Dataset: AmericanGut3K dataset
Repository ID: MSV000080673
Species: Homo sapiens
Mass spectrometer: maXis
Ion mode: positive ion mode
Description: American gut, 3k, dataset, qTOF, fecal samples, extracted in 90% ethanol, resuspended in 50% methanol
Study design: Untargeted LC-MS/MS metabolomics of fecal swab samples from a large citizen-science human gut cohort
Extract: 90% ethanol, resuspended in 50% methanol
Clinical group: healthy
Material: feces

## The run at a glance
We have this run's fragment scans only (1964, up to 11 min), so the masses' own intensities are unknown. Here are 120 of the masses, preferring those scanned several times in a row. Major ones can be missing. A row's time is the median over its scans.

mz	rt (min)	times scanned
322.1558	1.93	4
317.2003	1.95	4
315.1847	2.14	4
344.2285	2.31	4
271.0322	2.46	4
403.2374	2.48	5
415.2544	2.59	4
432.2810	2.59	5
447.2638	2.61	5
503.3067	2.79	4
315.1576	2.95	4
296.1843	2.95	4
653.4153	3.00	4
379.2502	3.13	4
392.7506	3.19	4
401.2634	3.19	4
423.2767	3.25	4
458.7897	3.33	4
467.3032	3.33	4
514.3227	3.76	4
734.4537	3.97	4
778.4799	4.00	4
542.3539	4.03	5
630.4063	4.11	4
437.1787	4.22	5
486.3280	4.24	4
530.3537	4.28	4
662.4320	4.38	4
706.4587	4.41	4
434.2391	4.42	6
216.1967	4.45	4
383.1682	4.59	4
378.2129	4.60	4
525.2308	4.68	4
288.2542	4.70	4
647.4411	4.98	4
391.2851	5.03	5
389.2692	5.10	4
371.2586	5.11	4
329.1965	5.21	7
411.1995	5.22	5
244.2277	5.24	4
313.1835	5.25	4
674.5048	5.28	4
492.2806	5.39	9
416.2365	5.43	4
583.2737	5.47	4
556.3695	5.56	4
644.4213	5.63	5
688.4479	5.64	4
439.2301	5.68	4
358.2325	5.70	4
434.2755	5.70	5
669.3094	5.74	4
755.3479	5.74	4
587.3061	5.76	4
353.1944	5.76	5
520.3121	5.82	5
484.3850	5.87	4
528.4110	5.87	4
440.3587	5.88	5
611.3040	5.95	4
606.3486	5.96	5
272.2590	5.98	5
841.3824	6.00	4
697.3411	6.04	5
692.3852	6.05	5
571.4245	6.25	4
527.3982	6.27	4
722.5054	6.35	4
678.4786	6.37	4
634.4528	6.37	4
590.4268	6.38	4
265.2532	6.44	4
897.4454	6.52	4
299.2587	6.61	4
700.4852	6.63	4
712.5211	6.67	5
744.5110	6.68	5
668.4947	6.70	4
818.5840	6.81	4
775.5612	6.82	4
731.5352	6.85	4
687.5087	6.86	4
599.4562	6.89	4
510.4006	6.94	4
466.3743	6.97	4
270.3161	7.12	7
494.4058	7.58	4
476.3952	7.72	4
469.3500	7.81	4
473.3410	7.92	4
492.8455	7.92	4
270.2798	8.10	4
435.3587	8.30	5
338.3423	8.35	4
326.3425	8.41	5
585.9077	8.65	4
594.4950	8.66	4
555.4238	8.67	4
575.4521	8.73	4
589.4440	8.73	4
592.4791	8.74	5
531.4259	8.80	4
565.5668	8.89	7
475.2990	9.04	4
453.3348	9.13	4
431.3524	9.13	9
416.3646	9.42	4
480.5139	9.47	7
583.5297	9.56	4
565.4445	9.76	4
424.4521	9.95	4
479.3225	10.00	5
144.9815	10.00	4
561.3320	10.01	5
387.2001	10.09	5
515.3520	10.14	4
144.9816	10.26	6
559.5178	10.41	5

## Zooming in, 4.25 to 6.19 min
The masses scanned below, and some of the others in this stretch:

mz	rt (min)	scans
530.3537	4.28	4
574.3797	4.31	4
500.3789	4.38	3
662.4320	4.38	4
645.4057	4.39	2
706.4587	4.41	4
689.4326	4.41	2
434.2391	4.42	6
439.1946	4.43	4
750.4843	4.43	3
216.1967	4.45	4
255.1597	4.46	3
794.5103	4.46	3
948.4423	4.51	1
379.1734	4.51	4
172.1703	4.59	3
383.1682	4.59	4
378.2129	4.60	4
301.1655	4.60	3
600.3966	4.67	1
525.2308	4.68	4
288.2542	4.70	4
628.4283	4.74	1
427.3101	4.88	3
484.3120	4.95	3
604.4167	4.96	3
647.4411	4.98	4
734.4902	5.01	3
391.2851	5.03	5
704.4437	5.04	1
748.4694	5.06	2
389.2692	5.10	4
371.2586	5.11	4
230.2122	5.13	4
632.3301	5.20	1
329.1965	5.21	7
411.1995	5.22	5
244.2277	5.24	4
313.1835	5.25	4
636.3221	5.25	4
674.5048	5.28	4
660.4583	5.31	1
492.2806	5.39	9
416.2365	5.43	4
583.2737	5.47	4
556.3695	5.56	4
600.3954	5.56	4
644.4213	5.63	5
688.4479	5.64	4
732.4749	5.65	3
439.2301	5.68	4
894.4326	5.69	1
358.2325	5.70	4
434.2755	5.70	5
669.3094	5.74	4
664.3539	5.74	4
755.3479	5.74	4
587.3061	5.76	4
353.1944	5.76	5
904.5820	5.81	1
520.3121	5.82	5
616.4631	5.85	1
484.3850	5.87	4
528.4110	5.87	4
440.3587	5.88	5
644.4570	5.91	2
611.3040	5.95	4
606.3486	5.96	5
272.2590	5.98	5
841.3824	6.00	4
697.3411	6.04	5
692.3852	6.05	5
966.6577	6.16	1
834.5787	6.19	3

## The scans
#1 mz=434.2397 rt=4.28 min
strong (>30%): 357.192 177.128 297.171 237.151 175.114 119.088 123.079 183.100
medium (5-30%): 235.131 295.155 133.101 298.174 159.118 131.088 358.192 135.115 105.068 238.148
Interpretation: Tentative composition C20H36NO9+. A better scan would help confirm this. Confidence 0.83.
Assigned peaks: 357.192 C18H29O7+ (loss of C2H7NO2); 297.171 C16H25O5+; 237.151 C17H19N+•; 235.131 C14H19O3+; 183.100 C10H15O3+; 177.128 C12H17O+

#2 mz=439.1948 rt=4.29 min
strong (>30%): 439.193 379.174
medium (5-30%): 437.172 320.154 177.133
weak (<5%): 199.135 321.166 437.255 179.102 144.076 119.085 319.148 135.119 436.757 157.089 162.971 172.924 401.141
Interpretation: Tentative composition C20H32NaO9+. A better scan would help confirm this. Confidence 0.89.
Assigned peaks: 439.193 C20H32NaO9+ precursor; 379.174 C20H27O7+; 321.166 C16H26NaO5+; 119.085 C9H11+

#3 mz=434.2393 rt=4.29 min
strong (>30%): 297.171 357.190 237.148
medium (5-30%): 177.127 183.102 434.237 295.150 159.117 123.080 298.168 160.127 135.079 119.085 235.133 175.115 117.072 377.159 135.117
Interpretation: Ion C20H36NO9+, likely [M+NH4]+ of C20H32O9; structure open. A better scan would help confirm this. Confidence 0.77.
Assigned peaks: 434.237 C20H36NO9+ precursor; 357.190 C18H29O7+ (loss of C2H7NO2); 297.171 C16H25O5+; 237.148 C14H21O3+; 235.133 C14H19O3+; 183.102 C10H15O3+; 177.127 C12H17O+; 159.117 C12H15+; 135.117 C10H15+; 123.080 C8H11O+; 119.085 C9H11+

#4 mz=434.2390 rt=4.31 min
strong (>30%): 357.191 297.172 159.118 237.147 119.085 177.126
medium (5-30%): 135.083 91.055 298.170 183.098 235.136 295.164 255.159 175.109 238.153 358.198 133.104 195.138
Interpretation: The ion is C20H36NO9+. A better scan would help confirm this. Confidence 0.91.
Assigned peaks: 358.198 C18H30O7+•; 357.191 C18H29O7+ (loss of C2H7NO2); 297.172 C19H23NO2+•; 255.159 C14H23O4+; 237.147 C14H21O3+; 235.136 C17H17N+•; 195.138 C12H19O2+; 177.126 C12H17O+; 119.085 C9H11+

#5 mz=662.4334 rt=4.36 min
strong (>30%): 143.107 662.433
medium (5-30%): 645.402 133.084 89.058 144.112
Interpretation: Ion C30H64NO14+, likely [M+NH4]+ of C30H60O14; structure open. A better scan would help confirm this. Confidence 0.92.
Assigned peaks: 662.433 C30H64NO14+ precursor; 645.402 C30H61O14+ (loss of NH3); 143.107 C8H15O2+
Ranked candidates for C30H60O14 [M+NH4]+: CCCCCC(=O)OCCOCCOCCOCCOCCOCCOCCOCCOCCOCCOCCOCCO: 0.38; something else: 0.62

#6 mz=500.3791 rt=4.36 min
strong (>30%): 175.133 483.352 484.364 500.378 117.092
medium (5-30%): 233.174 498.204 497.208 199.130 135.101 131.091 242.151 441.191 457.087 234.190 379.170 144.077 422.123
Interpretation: Tentatively PPG (8), CC(O)COC(C)COC(C)COC(C)COC(C)COC(C)COC(C)COC(C)CO (C24H50O9, [M+NH4]+). Confidence 0.52.
Assigned peaks: 500.378 C24H54NO9+ precursor; 483.352 C24H51O9+ (loss of NH3); 233.174 C12H25O4+; 175.133 C9H19O3+; 135.101 C6H15O3+
Ranked candidates for C24H50O9 [M+NH4]+: PPG (8), CC(O)COC(C)COC(C)COC(C)COC(C)COC(C)COC(C)COC(C)CO: 0.52; something else: 0.48

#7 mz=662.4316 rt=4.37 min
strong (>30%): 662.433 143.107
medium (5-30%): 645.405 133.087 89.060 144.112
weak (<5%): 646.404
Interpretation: Ion C30H64NO14+, likely [M+NH4]+ of C30H60O14; structure open. A better scan would help confirm this. Confidence 0.92.
Assigned peaks: 662.433 C30H64NO14+ precursor; 645.405 C30H61O14+ (loss of NH3); 143.107 C8H15O2+; 89.060 C4H9O2+
Ranked candidates for C30H60O14 [M+NH4]+: CCCCCC(=O)OCCOCCOCCOCCOCCOCCOCCOCCOCCOCCOCCOCCO: 0.38; something else: 0.62

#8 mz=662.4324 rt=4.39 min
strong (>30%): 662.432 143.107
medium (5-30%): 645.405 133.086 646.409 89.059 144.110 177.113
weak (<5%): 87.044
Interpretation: [M+NH4]+ of C30H60O14, probably CCCCCC(=O)OCCOCCOCCOCCOCCOCCOCCOCCOCCOCCOCCOCCO. Confidence 0.70.
Assigned peaks: 662.432 C30H64NO14+ precursor; 645.405 C30H61O14+ (loss of NH3); 143.107 C8H15O2+; 89.059 C4H9O2+; 87.044 C4H7O2+
Ranked candidates for C30H60O14 [M+NH4]+: CCCCCC(=O)OCCOCCOCCOCCOCCOCCOCCOCCOCCOCCOCCOCCO: 0.70; something else: 0.30

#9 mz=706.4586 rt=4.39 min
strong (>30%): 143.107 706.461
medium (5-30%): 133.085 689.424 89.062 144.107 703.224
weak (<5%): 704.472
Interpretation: Tentative composition C32H68NO15+. A better scan would help confirm this. Confidence 0.82.
Assigned peaks: 706.461 C32H68NO15+ precursor; 143.107 C8H15O2+

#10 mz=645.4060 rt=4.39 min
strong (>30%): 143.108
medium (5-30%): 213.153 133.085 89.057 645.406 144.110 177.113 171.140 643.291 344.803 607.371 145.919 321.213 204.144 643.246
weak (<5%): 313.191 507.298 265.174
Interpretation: Elutes with scan 8, and together they fit one molecule, C30H60O14, as [M+NH4]+ there and [M+H]+ here. So this ion is probably C30H61O14+.

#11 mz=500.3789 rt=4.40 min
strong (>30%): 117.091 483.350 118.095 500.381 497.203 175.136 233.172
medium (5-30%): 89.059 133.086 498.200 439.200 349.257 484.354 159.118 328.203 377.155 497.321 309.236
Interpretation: Tentative composition C24H54NO9+.

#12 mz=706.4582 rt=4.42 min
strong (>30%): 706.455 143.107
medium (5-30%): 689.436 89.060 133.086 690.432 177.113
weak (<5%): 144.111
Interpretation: Ion C32H68NO15+, likely [M+NH4]+ of C32H64O15; structure open. Confidence 0.93.
Assigned peaks: 706.455 C32H68NO15+ precursor; 143.107 C8H15O2+; 89.060 C4H9O2+
Ranked candidates for C32H64O15 [M+NH4]+: CCCCCC(=O)OCCOCCOCCOCCOCCOCCOCCOCCOCCOCCOCCOCCOCCO (in silico): 0.18; something else: 0.82

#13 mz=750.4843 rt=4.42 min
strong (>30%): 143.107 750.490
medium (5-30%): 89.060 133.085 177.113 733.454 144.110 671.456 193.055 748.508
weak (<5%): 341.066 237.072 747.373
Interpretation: Small ions: 143.107 C8H15O2+, 89.060 C4H9O2+. No confident formula. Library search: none.

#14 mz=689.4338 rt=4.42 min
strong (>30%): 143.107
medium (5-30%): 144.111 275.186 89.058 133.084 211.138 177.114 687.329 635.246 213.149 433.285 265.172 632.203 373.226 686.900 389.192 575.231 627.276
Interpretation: Comes out with scan 12, and the two masses fit one molecule, C32H64O15, as [M+NH4]+ there and [M+H]+ here. The ion is then C32H65O15+.

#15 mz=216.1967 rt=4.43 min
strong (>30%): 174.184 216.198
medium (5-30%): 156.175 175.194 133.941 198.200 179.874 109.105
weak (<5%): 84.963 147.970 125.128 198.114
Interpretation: Ion C12H26NO2+, likely [M+H]+ of C12H25NO2; structure open. Confidence 0.92. Likely class: Carboxylic acids and derivatives. A better scan would help confirm this.
Assigned peaks: 216.198 C12H26NO2+ precursor; 174.184 C10H24NO+ (loss of C2H2O); 156.175 C10H22N+ (loss of C2H4O2)
Ranked candidates for C12H25NO2 [M+H]+: CCCCCCCCN(CCO)C(C)=O (in silico): 0.18; something else: 0.82

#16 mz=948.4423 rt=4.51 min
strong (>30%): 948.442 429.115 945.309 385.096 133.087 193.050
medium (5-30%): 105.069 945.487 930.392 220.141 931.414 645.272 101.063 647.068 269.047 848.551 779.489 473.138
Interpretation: Losses from the precursor: NH3 to 931.414. Small ions: 105.069 C8H9+. No confident formula. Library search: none.

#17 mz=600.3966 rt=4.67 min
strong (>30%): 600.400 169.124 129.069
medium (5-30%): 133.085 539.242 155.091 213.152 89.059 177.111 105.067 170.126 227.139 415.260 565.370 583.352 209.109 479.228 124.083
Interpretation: Small ions: 129.069 C10H9+, 89.059 C4H9O2+. No confident formula. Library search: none.

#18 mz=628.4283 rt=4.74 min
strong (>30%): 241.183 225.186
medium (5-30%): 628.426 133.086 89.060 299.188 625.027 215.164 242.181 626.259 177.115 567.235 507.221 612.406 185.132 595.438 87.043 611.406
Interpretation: Small ions: 89.060 C4H9O2+, 87.043 C4H7O2+. No confident formula. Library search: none.

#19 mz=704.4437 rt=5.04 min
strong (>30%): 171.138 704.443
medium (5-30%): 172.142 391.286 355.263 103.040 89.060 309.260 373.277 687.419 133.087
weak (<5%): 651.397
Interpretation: Ion C32H66NO15+, likely [M+NH4]+ of C32H62O15; structure open. Confidence 0.95. Likely class: Carboxylic acids and derivatives.
Assigned peaks: 704.443 C32H66NO15+ precursor; 687.419 C32H63O15+ (loss of NH3); 651.397 C32H59O13+ (loss of 2 H2O + NH3); 355.263 C24H35O2+; 171.138 C10H19O2+; 89.060 C4H9O2+
Ranked candidates for C32H62O15 [M+NH4]+: CCCCCCCC(=O)OCCOCCOCCOCCOCCOCCOCCOCCOCCOCCOCCOCC(=O)O: 0.50; CCCCC(CC)C(=O)OCCOCCOCCOCCOCCOCCOCCOCCOCCOCCOCCOCC(=O)O: 0.19; something else: 0.31

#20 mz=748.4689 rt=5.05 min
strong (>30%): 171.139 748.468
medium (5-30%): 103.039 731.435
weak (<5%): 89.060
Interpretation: Ion C34H70NO16+, likely [M+NH4]+ of C34H66O16; structure open. Confidence 0.96. Likely class: Carboxylic acids and derivatives.
Assigned peaks: 748.468 C34H70NO16+ precursor; 171.139 C10H19O2+; 103.039 C4H7O3+; 89.060 C4H9O2+
Ranked candidates for C34H66O16 [M+NH4]+: CCCCCCCC(=O)OCCOCCOCCOCCOCCOCCOCCOCCOCCOCCOCCOCCOCC(=O)O: 0.46; something else: 0.54

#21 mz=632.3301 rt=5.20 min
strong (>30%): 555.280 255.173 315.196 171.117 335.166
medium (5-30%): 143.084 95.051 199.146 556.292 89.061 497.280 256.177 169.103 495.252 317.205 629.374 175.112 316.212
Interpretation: Tentative composition C30H50NO13+. A better scan would help confirm this. Confidence 0.77.
Assigned peaks: 556.292 C24H46NO13+ (loss of C6H4); 555.280 C28H43O11+ (loss of C2H7NO2); 335.166 C25H21N+•; 316.212 C16H30NO5+; 315.196 C20H27O3+; 255.173 C18H23O+; 175.112 C12H15O+; 171.117 C13H15+; 143.084 C11H11+; 89.061 C4H9O2+

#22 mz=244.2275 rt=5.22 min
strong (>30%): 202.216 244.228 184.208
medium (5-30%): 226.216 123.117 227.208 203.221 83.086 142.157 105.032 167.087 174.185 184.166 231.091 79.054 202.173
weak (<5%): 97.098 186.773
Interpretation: Ion C14H30NO2+, likely [M+H]+ of C14H29NO2; structure open. Confidence 0.93.
Assigned peaks: 244.228 C14H30NO2+ precursor; 226.216 C14H28NO+ (loss of H2O); 202.216 C12H28NO+ (loss of C2H2O); 174.185 C10H24NO+ (loss of C4H6O); 123.117 C9H15+; 83.086 C6H11+; 79.054 C6H7+
Ranked candidates for C14H29NO2 [M+H]+: N-(12-hydroxydodecyl)acetamide, CC(=O)NCCCCCCCCCCCCO: 0.11; something else: 0.89

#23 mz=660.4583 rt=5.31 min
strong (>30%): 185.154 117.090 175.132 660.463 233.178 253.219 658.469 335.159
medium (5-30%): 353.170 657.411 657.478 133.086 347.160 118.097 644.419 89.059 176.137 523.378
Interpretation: Small ions: 118.097 C4H12N3O+, 89.059 C4H9O2+. No confident formula. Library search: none.

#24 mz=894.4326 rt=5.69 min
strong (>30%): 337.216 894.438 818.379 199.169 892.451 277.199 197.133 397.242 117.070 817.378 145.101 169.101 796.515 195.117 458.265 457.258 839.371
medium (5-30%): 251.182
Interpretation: Small ions: 169.101 C13H13+, 145.101 C11H13+, 117.070 C9H9+. No confident formula. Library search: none.

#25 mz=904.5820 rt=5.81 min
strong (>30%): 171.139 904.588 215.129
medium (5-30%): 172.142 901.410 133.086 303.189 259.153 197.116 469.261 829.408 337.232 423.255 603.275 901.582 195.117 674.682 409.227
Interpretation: Small ions: 171.139 C10H19O2+. No confident formula. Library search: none.

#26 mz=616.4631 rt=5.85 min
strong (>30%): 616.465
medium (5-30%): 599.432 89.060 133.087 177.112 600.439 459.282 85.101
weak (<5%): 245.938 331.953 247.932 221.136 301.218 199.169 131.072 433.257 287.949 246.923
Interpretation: Ion C30H66NO11+, likely [M+NH4]+ of C30H62O11; structure open. Confidence 0.92. Likely class: Organooxygen compounds.
Assigned peaks: 616.465 C30H66NO11+ precursor; 599.432 C30H63O11+ (loss of NH3); 199.169 C12H23O2+; 89.060 C4H9O2+; 85.101 C6H13+
Ranked candidates for C30H62O11 [M+NH4]+: CCCCCCCCCCOCCOCCOCCOCCOCCOCCOCCOCCOCCOCCO: 0.46; something else: 0.54

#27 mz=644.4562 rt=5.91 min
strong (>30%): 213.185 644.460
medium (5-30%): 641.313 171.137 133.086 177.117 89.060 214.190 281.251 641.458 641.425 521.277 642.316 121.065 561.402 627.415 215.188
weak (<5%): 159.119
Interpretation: Ion C31H66NO12+, likely [M+NH4]+ of C31H62O12; structure open. Confidence 0.94. Likely class: Fatty Acyls.
Assigned peaks: 644.460 C31H66NO12+ precursor; 213.185 C13H25O2+; 171.137 C10H19O2+; 121.065 C8H9O+; 89.060 C4H9O2+
Ranked candidates for C31H62O12 [M+NH4]+: CCCCCCCCCCC(=O)OCCOCCOCCOCCOCCOCCOCCOCCOCCOCCO (in silico): 0.19; something else: 0.81

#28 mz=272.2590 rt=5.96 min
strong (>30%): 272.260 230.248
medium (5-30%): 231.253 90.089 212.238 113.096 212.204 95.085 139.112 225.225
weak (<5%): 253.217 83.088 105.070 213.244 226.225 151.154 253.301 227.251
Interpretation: The ion is C16H34NO2+. Confidence 0.93.
Assigned peaks: 272.260 C16H34NO2+ precursor; 230.248 C14H32NO+ (loss of C2H2O); 212.238 C14H30N+ (loss of C2H4O2); 139.112 C9H15O+; 113.096 C7H13O+; 105.070 C8H9+; 95.085 C7H11+

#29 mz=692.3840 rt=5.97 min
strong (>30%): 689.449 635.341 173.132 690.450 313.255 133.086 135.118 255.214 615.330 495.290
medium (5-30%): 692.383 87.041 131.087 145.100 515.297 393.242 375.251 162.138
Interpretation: Tentative composition C33H58NO14+. A better scan would help confirm this.

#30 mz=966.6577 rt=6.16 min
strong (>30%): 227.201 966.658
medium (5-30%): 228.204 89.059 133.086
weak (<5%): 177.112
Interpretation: Ion C46H96NO19+, likely [M+NH4]+ of C46H92O19; structure open. Confidence 0.94.
Assigned peaks: 966.658 C46H96NO19+ precursor; 227.201 C14H27O2+; 89.059 C4H9O2+
Ranked candidates for C46H92O19 [M+NH4]+: CCCCCCCCCCCC(=O)OCCOCCOCCOCCOCCOCCOCCOCCOCCOCCOCCOCCOCCOCCOCCOCCOCCO (in silico): 0.19; something else: 0.81

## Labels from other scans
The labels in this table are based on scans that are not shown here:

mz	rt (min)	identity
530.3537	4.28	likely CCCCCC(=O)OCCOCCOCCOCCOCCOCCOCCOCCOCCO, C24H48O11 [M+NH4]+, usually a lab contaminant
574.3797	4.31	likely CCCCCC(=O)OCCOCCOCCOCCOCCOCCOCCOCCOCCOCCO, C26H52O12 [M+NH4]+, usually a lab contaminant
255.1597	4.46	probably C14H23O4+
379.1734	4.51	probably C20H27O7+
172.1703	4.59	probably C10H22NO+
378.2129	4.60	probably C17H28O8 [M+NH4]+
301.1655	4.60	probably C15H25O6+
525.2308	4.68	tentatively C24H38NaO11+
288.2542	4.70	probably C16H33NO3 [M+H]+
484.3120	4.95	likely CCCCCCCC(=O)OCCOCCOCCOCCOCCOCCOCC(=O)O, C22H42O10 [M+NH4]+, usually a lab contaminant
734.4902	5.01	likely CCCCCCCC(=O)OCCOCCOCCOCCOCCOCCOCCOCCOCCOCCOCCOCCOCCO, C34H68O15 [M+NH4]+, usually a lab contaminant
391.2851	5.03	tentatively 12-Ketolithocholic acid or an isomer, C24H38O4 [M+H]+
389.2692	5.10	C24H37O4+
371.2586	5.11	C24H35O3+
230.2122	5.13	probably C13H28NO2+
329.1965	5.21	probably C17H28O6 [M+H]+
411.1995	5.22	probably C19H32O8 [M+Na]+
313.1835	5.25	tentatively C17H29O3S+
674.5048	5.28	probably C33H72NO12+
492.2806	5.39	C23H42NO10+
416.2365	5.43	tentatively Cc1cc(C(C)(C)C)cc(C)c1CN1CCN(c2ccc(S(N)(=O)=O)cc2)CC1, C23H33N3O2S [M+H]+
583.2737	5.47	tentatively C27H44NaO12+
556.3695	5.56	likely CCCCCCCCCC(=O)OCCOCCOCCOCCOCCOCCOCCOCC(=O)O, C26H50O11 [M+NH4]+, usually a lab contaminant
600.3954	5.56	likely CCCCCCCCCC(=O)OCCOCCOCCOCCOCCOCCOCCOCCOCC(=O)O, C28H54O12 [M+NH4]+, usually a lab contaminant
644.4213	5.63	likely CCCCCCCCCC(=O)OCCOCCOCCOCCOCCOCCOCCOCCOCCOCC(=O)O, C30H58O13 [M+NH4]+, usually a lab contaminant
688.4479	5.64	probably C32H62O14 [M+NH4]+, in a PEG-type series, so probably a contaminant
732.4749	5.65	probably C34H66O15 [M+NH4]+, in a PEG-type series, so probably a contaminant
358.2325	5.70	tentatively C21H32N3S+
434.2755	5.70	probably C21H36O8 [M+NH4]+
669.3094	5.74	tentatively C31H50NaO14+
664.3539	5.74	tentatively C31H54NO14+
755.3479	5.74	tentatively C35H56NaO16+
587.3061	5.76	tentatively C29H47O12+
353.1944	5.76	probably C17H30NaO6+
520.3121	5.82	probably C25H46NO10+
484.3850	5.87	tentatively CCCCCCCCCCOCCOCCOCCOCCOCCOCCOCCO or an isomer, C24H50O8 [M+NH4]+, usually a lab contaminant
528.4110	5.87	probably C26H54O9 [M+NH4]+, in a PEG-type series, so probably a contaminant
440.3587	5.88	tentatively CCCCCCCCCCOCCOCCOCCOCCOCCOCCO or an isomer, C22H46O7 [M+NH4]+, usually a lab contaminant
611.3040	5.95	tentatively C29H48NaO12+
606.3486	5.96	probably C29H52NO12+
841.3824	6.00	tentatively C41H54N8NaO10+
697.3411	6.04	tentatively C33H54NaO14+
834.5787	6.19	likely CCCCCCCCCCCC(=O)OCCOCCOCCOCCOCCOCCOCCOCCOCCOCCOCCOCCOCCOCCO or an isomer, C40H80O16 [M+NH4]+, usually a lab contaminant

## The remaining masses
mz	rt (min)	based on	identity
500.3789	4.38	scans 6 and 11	tentatively PPG (8), C24H50O9 [M+NH4]+, usually a lab contaminant
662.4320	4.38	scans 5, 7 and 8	likely CCCCCC(=O)OCCOCCOCCOCCOCCOCCOCCOCCOCCOCCOCCOCCO, C30H60O14 [M+NH4]+, usually a lab contaminant
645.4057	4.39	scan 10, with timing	probably [M+H]+ of the molecule that gives 662.4320 (C30H60O14), usually a lab contaminant
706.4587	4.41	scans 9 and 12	probably C32H64O15 [M+NH4]+, in a PEG-type series, so probably a contaminant
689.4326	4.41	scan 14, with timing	probably [M+H]+ of the molecule that gives 706.4587 (C32H64O15), in a PEG-type series, so probably a contaminant
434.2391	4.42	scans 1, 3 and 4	probably C20H32O9 [M+NH4]+
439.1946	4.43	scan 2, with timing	probably [M+Na]+ of the molecule that gives 434.2391 (C20H32O9)
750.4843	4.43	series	likely an ethoxylated polymer, in a series 44.026 Da apart in neutral mass
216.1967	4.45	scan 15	probably C12H25NO2 [M+H]+
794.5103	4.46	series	likely an ethoxylated polymer, in a series 44.026 Da apart in neutral mass
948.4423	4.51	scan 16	unknown
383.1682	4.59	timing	probably [M+Na]+ of the molecule that gives 378.2129 (C17H28O8)
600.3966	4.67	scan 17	unknown
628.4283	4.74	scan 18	unknown
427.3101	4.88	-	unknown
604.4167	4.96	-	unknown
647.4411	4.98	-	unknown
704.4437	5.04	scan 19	probably C32H62O15 [M+NH4]+
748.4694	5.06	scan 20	probably C34H66O16 [M+NH4]+
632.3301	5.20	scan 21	tentatively C30H50NO13+
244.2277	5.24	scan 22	probably C14H29NO2 [M+H]+
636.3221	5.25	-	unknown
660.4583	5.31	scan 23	unknown
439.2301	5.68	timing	probably [M+Na]+ of the molecule that gives 434.2755 (C21H36O8)
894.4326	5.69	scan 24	unknown
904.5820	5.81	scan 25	unknown
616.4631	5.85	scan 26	probably C30H62O11 [M+NH4]+, in a PEG-type series, so probably a contaminant
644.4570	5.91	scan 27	probably C31H62O12 [M+NH4]+
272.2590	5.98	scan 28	C16H34NO2+
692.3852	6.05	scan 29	tentatively C33H58NO14+
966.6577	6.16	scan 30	probably C46H92O19 [M+NH4]+

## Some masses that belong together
- At 4.38 min, 2 masses probably come from one molecule, likely CCCCCC(=O)OCCOCCOCCOCCOCCOCCOCCOCCOCCOCCOCCOCCO (C30H60O14), usually a lab contaminant: 662.4320 [M+NH4]+ and 645.4057 [M+H]+.
- At 4.41 min, 2 masses probably come from one molecule, C32H64O15, in a PEG-type series, so probably a contaminant: 706.4587 [M+NH4]+ and 689.4326 [M+H]+.
- At 4.42 min, 2 masses probably come from one molecule, C20H32O9: 434.2391 [M+NH4]+ and 439.1946 [M+Na]+.
- At 4.60 min, 2 masses probably come from one molecule, C17H28O8: 378.2129 [M+NH4]+ and 383.1682 [M+Na]+.
- At 5.70 min, 2 masses probably come from one molecule, C21H36O8: 434.2755 [M+NH4]+ and 439.2301 [M+Na]+.